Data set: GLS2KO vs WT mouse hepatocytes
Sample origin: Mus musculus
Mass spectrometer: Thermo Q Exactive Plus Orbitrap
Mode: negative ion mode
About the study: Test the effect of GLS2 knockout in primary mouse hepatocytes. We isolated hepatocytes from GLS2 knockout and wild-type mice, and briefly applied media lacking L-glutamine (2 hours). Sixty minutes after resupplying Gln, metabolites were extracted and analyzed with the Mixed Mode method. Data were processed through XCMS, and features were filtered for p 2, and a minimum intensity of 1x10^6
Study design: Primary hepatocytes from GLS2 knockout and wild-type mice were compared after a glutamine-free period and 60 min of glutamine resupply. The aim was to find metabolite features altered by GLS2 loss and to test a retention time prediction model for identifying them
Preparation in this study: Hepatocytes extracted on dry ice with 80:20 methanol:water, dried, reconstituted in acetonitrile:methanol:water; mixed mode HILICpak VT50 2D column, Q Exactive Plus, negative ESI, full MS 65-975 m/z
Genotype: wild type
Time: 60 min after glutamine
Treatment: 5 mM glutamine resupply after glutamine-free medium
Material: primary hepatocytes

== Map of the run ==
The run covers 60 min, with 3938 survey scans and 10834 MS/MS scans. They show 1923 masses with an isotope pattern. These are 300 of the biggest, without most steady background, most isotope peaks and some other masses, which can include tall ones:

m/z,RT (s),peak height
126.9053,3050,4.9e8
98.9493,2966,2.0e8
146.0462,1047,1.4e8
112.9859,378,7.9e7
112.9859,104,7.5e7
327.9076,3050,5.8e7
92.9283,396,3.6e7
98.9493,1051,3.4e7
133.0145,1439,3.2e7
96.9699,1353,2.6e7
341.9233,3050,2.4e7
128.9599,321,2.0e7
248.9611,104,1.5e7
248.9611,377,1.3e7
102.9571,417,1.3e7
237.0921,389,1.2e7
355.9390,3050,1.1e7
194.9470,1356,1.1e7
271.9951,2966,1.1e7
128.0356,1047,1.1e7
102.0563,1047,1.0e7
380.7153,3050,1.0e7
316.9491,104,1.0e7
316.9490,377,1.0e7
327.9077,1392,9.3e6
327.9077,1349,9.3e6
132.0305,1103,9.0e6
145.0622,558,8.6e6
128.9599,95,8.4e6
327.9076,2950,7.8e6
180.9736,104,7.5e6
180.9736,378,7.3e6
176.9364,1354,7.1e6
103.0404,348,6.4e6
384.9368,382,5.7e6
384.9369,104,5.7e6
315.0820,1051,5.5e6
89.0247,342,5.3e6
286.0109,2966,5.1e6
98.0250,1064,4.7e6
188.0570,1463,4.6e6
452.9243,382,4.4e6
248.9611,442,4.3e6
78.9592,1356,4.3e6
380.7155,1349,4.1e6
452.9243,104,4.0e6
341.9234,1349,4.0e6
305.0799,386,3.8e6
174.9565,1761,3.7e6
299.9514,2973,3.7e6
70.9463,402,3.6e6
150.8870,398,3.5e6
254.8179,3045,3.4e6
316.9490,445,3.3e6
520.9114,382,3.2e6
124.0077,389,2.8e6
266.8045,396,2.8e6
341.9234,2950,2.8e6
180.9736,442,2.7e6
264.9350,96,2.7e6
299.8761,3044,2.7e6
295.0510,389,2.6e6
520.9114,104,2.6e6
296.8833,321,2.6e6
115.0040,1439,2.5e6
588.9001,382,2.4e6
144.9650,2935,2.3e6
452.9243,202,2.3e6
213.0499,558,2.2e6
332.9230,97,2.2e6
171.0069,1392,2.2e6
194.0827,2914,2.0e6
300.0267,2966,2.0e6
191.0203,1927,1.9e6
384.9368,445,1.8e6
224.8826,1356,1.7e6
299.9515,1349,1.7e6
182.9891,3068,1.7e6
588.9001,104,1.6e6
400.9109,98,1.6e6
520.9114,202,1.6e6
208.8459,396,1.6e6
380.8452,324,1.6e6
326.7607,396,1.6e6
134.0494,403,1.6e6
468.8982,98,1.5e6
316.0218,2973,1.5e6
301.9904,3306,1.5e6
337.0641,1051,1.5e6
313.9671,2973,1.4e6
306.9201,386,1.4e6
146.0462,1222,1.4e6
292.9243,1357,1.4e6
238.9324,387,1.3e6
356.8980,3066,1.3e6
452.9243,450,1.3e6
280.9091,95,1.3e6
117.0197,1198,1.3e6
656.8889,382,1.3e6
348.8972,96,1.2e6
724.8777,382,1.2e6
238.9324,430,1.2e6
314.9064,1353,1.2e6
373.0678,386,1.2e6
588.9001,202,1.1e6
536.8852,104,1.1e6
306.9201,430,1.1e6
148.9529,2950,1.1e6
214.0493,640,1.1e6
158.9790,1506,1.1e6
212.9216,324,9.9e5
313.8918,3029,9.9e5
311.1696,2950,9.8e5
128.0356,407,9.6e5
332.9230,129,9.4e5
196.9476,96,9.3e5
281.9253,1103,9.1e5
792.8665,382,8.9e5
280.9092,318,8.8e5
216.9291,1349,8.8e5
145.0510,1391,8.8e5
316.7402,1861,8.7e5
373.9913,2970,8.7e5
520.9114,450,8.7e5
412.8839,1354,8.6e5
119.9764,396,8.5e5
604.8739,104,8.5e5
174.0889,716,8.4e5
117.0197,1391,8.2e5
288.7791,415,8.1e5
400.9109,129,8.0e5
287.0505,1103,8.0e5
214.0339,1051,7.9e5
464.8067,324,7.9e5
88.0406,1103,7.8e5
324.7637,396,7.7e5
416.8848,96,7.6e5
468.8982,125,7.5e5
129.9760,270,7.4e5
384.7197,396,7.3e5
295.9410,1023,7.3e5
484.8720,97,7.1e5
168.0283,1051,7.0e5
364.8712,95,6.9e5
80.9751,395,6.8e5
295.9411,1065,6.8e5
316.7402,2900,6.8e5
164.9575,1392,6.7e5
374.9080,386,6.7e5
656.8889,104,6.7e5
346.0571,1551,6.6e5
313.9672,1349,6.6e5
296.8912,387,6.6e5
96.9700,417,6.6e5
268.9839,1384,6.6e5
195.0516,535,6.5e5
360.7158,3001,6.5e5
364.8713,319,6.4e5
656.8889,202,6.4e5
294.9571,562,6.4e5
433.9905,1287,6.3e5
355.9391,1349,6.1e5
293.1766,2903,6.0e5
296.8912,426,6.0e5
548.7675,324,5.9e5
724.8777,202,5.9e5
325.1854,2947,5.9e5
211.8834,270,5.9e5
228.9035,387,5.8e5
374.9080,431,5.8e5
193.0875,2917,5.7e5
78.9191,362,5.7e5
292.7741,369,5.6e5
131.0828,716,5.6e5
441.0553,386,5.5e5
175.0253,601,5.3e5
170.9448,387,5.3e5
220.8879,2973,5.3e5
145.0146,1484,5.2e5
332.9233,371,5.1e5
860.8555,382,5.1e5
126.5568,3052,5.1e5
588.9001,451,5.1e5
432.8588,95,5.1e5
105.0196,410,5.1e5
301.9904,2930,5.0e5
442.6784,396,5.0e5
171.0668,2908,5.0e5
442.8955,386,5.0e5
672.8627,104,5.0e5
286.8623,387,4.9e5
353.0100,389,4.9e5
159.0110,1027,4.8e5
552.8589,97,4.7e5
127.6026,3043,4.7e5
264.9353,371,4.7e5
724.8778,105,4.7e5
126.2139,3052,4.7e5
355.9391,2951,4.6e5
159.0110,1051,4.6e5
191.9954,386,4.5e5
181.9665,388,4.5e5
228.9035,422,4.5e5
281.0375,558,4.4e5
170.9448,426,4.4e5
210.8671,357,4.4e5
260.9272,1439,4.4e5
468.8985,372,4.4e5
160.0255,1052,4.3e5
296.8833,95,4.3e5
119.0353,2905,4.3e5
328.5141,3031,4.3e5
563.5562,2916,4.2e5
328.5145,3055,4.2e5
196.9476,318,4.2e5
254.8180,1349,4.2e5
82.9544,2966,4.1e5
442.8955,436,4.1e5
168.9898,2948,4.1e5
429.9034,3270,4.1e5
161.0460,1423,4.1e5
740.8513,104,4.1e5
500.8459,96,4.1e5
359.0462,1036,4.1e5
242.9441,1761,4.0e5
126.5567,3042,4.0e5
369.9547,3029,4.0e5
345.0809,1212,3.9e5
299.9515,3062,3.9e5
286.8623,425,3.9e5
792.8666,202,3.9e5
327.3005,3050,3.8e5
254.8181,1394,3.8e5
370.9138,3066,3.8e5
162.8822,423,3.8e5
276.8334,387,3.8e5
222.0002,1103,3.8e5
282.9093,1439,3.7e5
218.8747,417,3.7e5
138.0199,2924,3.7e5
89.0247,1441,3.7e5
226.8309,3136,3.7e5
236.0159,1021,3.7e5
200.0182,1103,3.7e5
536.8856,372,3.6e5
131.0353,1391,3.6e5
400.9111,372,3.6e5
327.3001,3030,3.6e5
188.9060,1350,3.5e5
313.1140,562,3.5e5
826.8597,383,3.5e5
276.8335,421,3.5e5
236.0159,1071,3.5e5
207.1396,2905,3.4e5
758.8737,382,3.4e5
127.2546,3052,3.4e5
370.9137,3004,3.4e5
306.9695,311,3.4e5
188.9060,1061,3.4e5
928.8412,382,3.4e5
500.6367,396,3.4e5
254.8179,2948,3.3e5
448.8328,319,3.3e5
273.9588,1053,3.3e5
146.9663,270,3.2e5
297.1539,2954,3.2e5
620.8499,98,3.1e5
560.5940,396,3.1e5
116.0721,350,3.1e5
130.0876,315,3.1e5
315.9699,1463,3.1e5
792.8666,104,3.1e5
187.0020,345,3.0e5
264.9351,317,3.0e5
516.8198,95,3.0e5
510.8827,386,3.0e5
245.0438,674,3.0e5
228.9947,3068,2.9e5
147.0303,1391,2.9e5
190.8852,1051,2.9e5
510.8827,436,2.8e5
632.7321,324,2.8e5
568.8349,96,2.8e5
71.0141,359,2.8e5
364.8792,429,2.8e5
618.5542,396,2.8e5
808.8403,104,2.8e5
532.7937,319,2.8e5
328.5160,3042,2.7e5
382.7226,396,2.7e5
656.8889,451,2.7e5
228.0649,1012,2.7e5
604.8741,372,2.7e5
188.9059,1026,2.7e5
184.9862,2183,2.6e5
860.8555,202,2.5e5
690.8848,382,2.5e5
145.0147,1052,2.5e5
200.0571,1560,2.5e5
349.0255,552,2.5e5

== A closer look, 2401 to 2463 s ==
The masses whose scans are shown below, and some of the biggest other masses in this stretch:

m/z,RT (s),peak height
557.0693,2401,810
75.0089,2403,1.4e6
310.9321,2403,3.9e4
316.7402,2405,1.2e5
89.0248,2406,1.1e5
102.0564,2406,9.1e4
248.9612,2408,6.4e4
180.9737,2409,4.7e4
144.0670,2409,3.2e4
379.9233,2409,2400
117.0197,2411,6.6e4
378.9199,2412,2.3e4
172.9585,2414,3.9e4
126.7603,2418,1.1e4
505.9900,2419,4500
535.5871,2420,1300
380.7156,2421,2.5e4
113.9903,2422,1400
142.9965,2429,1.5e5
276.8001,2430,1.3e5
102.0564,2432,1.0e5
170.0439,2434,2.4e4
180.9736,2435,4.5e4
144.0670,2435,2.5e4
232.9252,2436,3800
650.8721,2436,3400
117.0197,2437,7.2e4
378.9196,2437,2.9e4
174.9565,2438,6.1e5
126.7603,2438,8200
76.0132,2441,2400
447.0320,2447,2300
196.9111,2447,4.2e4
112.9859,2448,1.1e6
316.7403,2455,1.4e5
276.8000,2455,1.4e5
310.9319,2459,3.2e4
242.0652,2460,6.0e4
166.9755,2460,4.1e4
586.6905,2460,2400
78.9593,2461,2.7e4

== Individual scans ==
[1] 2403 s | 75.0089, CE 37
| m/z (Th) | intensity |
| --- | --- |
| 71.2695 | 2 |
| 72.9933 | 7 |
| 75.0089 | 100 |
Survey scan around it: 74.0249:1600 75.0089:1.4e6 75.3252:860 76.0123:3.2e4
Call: Composition C2H3O3-; not identified further. Possibly formed in the source.

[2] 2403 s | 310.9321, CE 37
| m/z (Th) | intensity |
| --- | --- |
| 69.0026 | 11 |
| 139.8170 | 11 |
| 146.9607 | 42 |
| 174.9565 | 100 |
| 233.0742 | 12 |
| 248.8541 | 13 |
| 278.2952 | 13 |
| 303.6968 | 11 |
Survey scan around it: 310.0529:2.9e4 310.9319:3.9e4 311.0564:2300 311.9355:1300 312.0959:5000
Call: Reads as inorganic or metal-containing ion. (p = 0.65)

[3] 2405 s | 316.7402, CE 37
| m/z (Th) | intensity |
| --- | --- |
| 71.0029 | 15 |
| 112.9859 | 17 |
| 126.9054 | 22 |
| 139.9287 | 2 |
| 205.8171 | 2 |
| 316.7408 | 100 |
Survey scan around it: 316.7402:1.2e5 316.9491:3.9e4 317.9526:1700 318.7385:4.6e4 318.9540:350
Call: Reads as inorganic or metal-containing ion. (p = 0.65)

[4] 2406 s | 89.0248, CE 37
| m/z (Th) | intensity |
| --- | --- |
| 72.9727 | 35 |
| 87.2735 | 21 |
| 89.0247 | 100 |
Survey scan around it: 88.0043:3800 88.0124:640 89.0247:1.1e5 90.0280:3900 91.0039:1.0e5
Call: Composition C3H5O3-; not identified further. A better scan would help confirm this.

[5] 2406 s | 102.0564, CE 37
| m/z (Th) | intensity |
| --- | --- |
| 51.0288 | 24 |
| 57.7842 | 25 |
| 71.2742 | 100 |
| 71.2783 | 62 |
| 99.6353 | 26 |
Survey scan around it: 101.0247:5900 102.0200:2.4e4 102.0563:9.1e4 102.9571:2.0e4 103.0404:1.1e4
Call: Tentative composition C4H8NO2-. A better scan would help confirm this. Much of the strong signal is not assigned to this ion.

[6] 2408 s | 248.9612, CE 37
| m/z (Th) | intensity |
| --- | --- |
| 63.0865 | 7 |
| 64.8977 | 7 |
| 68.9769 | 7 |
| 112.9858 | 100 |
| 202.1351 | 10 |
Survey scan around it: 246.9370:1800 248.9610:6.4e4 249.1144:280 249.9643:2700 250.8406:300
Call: Reads as inorganic or metal-containing ion. (p = 0.65)

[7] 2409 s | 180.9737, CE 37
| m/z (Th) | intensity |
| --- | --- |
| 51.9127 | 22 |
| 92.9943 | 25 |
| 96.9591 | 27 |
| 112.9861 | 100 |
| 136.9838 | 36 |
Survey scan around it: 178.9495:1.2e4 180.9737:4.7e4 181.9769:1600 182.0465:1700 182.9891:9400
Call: Reads as inorganic or metal-containing ion. (p = 0.80)

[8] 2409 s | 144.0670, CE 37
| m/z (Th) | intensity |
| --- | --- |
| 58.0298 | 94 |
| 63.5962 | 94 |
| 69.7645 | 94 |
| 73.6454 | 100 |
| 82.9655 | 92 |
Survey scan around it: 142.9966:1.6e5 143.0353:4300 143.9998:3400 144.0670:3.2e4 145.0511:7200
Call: Composition C6H10NO3-; not identified further. A better scan would help confirm this. Much of the strong signal is not assigned to this ion.

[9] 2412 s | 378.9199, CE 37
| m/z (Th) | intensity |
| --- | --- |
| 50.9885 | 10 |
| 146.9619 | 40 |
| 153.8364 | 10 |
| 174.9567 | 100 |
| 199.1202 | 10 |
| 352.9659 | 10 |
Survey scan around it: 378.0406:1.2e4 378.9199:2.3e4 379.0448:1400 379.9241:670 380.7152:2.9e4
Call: Reads as inorganic or metal-containing ion. (p = 0.65)

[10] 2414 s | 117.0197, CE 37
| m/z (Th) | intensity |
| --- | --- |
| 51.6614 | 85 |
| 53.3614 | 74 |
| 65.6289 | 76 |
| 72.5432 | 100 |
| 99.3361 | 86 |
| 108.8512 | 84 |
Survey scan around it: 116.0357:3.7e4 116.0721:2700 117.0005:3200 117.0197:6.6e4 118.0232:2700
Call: Composition C4H5O4-; not identified further. A better scan would help confirm this. Much of the strong signal is not assigned to this ion.

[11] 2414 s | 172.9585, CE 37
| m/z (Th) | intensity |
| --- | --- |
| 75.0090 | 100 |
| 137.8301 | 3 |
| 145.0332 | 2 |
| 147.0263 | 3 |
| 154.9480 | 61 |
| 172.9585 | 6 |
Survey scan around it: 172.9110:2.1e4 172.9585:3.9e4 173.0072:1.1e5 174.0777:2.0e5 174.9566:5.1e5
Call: Neutral losses: H2O to 154.9480. No formula scored well. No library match. The spectrum may be mixed.

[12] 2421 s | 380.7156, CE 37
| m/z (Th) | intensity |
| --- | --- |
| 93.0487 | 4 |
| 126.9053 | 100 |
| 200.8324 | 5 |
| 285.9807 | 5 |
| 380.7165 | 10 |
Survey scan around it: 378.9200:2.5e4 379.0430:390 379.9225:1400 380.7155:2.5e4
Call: Reads as inorganic or metal-containing ion. (p = 0.65)

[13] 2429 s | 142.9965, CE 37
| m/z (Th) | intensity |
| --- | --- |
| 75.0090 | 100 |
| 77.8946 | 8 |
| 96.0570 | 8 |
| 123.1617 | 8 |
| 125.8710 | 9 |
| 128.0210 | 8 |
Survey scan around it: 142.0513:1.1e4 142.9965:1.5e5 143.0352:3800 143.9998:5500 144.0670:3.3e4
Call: No formula scored well. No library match.

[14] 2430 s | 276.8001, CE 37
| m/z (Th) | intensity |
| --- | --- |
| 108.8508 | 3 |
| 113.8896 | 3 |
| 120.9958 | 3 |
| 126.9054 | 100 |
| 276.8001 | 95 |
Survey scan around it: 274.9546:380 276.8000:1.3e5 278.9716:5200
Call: Reads as inorganic or metal-containing ion. (p = 0.65)

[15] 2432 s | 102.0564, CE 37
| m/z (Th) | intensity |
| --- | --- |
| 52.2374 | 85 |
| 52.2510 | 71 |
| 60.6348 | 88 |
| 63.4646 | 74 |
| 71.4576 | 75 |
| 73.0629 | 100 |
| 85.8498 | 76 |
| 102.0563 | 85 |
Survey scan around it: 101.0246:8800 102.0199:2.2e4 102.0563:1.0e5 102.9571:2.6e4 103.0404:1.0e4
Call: Tentative composition C4H8NO2-. A better scan would help confirm this. Much of the strong signal is not assigned to this ion.

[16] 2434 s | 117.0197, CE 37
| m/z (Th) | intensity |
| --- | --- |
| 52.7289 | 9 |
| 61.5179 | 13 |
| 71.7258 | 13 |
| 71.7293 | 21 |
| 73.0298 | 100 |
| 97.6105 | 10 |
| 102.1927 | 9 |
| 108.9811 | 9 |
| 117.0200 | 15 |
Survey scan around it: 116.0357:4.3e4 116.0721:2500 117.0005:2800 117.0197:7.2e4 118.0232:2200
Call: Composition C4H5O4-; not identified further. A better scan would help confirm this. (p = 0.98).
Peak assignments: 73.0298: C3H5O2- (loss of CO2); 117.0200: C4H5O4- (precursor)

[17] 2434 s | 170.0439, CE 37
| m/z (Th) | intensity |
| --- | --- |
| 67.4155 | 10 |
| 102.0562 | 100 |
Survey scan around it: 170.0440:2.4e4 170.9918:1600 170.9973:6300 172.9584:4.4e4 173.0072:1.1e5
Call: Tentative composition C5H9NNaO4-. Another ion of the same compound would help confirm this. (p = 0.81).
Peak assignments: 102.0562: C4H8NO2- (loss of CHNaO2)

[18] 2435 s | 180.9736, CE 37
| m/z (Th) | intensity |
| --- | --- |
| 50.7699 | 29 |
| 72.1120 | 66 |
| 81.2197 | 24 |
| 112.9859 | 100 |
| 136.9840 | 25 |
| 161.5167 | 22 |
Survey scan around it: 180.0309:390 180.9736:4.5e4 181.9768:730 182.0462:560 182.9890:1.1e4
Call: Composition C3HF3NaO4-; not identified further. Another ion of the same compound would help confirm this. Much of the strong signal is not assigned to this ion.

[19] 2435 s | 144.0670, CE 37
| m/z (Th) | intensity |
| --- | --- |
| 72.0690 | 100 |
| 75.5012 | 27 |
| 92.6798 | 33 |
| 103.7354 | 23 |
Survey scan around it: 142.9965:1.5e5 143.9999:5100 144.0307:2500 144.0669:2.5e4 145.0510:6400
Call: Composition C6H10NO3-; not identified further. A better scan would help confirm this. Much of the strong signal is not assigned to this ion.

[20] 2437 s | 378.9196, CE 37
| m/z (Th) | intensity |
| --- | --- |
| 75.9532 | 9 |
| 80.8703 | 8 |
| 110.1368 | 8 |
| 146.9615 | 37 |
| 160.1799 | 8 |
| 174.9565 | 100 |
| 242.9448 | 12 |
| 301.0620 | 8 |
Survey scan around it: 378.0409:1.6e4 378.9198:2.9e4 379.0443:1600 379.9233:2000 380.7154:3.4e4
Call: Reads as inorganic or metal-containing ion. (p = 0.80)

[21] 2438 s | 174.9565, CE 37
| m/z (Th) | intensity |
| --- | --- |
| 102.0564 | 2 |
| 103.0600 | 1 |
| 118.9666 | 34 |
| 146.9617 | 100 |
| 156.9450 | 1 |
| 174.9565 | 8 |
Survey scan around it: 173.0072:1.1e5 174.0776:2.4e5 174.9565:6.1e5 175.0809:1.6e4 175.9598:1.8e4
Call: Reads as inorganic or metal-containing ion. (p = 0.80)

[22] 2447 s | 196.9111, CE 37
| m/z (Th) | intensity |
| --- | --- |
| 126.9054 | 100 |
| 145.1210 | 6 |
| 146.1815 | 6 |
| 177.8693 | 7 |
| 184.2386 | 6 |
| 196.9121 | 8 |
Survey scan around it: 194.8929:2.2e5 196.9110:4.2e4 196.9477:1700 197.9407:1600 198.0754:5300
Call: Reads as inorganic or metal-containing ion. (p = 0.65)

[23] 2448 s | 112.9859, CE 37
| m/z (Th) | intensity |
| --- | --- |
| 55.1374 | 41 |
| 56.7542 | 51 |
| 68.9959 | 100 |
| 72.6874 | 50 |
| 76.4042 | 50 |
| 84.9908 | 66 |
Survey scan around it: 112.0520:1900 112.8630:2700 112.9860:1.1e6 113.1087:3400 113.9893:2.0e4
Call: [M-H]- of C2HF3O2; a weak lead is Trifluoroacetic acid, O=C(O)C(F)(F)F or something close to it. Much of the strong signal is not assigned to this ion.

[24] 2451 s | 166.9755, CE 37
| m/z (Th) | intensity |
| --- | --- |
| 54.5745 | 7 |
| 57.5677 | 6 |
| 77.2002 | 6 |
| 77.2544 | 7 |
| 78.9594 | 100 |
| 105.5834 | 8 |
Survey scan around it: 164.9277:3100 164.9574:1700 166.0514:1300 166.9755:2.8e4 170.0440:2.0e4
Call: C3H4O6P-; most likely C3H5O6P as [M-H]-. No structure assigned. A better scan would help confirm this. (p = 0.82).
Peak assignments: 78.9594: O3P- (loss of C3H4O3)
Possible structures for C3H5O6P [M-H]- (probability): Phosphoenolpyruvate, C=C(OP(=O)(O)O)C(=O)O (32%); Phosphonopyruvate, O=C(O)C(=O)CP(=O)(O)O (3%); something else (65%)

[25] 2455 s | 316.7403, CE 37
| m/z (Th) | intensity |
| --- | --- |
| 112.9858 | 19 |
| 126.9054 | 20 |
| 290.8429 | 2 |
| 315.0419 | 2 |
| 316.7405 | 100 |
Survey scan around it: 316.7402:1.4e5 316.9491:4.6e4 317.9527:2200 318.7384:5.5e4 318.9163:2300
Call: Reads as inorganic or metal-containing ion. (p = 0.65)

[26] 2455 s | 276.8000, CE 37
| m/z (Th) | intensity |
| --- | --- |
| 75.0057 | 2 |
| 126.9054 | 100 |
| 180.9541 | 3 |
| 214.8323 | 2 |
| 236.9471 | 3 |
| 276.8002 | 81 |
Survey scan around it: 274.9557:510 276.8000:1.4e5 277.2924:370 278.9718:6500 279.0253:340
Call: Reads as inorganic or metal-containing ion. (p = 0.65)

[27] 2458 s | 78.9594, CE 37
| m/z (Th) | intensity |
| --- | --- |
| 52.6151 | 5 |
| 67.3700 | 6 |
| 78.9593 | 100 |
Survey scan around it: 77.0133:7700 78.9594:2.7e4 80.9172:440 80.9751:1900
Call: Appears at about the same time as scan 24, which has this ion among its fragments, so it may be a piece broken off in the ion source. Going by this scan only: Tentative composition O3P-. Possibly formed in the source.

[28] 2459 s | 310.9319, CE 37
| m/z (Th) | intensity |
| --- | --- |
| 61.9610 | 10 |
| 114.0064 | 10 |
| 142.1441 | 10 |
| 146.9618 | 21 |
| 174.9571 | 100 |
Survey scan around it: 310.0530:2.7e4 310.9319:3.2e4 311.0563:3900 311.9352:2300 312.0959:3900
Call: Reads as inorganic or metal-containing ion. (p = 0.65)

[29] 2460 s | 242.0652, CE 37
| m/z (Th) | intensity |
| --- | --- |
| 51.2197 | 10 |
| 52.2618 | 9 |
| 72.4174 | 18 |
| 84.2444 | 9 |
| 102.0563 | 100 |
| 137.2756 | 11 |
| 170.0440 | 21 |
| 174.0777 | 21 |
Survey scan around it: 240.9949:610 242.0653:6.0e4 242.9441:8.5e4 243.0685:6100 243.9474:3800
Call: C8H13NNaO6-; most likely C7H13NO4 as [M-H+HCOONa]-. No structure assigned. Another ion of the same compound would help confirm this. (p = 0.92).
Peak assignments: 102.0563: C4H8NO2-; 170.0440: C5H9NNaO4- (loss of C3H4O2); 174.0777: C7H12NO4- (loss of CHNaO2)

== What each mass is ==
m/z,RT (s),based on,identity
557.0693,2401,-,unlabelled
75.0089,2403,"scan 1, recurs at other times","probably C2H3O3- (perhaps background, or a peak's tail)"
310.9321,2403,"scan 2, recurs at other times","probably an inorganic or metal-containing ion (perhaps background, or a peak's tail)"
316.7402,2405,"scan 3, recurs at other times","probably an inorganic or metal-containing ion (perhaps background, or a peak's tail)"
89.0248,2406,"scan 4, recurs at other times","probably C3H5O3- (perhaps background, or a peak's tail)"
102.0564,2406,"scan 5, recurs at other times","tentatively C4H8NO2- (the spectrum may be mixed) (perhaps background, or a peak's tail)"
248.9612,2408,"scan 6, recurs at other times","probably an inorganic or metal-containing ion (perhaps background, or a peak's tail)"
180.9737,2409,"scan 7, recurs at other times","probably an inorganic or metal-containing ion (perhaps background, or a peak's tail)"
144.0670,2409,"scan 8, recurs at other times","probably C6H10NO3- (the spectrum may be mixed) (perhaps background, or a peak's tail)"
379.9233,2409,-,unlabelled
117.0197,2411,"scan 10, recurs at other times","probably C4H5O4- (the spectrum may be mixed) (perhaps background, or a peak's tail)"
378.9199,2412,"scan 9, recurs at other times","probably an inorganic or metal-containing ion (perhaps background, or a peak's tail)"
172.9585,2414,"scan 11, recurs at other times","unlabelled (perhaps background, or a peak's tail)"
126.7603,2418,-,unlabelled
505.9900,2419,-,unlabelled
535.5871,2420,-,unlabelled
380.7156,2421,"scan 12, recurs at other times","probably an inorganic or metal-containing ion (perhaps background, or a peak's tail)"
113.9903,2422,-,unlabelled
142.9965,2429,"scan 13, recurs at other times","unlabelled (perhaps background, or a peak's tail)"
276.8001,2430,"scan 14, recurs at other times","probably an inorganic or metal-containing ion (perhaps background, or a peak's tail)"
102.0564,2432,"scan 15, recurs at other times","tentatively C4H8NO2- (the spectrum may be mixed) (perhaps background, or a peak's tail)"
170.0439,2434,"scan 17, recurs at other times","tentatively C5H9NNaO4- (perhaps background, or a peak's tail)"
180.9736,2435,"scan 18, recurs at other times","probably C3HF3NaO4- (the spectrum may be mixed) (perhaps background, or a peak's tail)"
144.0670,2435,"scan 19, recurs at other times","probably C6H10NO3- (the spectrum may be mixed) (perhaps background, or a peak's tail)"
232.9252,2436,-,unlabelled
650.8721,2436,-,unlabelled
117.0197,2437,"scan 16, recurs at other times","probably C4H5O4- (perhaps background, or a peak's tail)"
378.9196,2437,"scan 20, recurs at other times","probably an inorganic or metal-containing ion (perhaps background, or a peak's tail)"
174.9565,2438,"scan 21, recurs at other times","probably an inorganic or metal-containing ion (perhaps background, or a peak's tail)"
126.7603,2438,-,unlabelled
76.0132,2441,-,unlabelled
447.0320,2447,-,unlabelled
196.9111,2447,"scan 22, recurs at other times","probably an inorganic or metal-containing ion (perhaps background, or a peak's tail)"
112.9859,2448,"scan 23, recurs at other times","tentatively Trifluoroacetic acid or an isomer, C2HF3O2 [M-H]- (the spectrum may be mixed), usually a lab contaminant (perhaps background, or a peak's tail)"
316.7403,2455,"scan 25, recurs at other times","probably an inorganic or metal-containing ion (perhaps background, or a peak's tail)"
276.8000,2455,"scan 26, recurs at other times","probably an inorganic or metal-containing ion (perhaps background, or a peak's tail)"
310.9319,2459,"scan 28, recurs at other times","probably an inorganic or metal-containing ion (perhaps background, or a peak's tail)"
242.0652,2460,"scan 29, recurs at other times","probably C7H13NO4 [M-H+HCOONa]- (perhaps background, or a peak's tail)"
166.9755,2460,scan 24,probably C3H5O6P [M-H]-
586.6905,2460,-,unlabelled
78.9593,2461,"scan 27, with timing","O3P-, probably an in-source fragment of the molecule that gives 166.9755 (C3H5O6P)"

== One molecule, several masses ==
- At 2460 s, 2 masses probably come from one molecule, C3H5O6P: 166.9755 [M-H]- and 78.9593 fragment.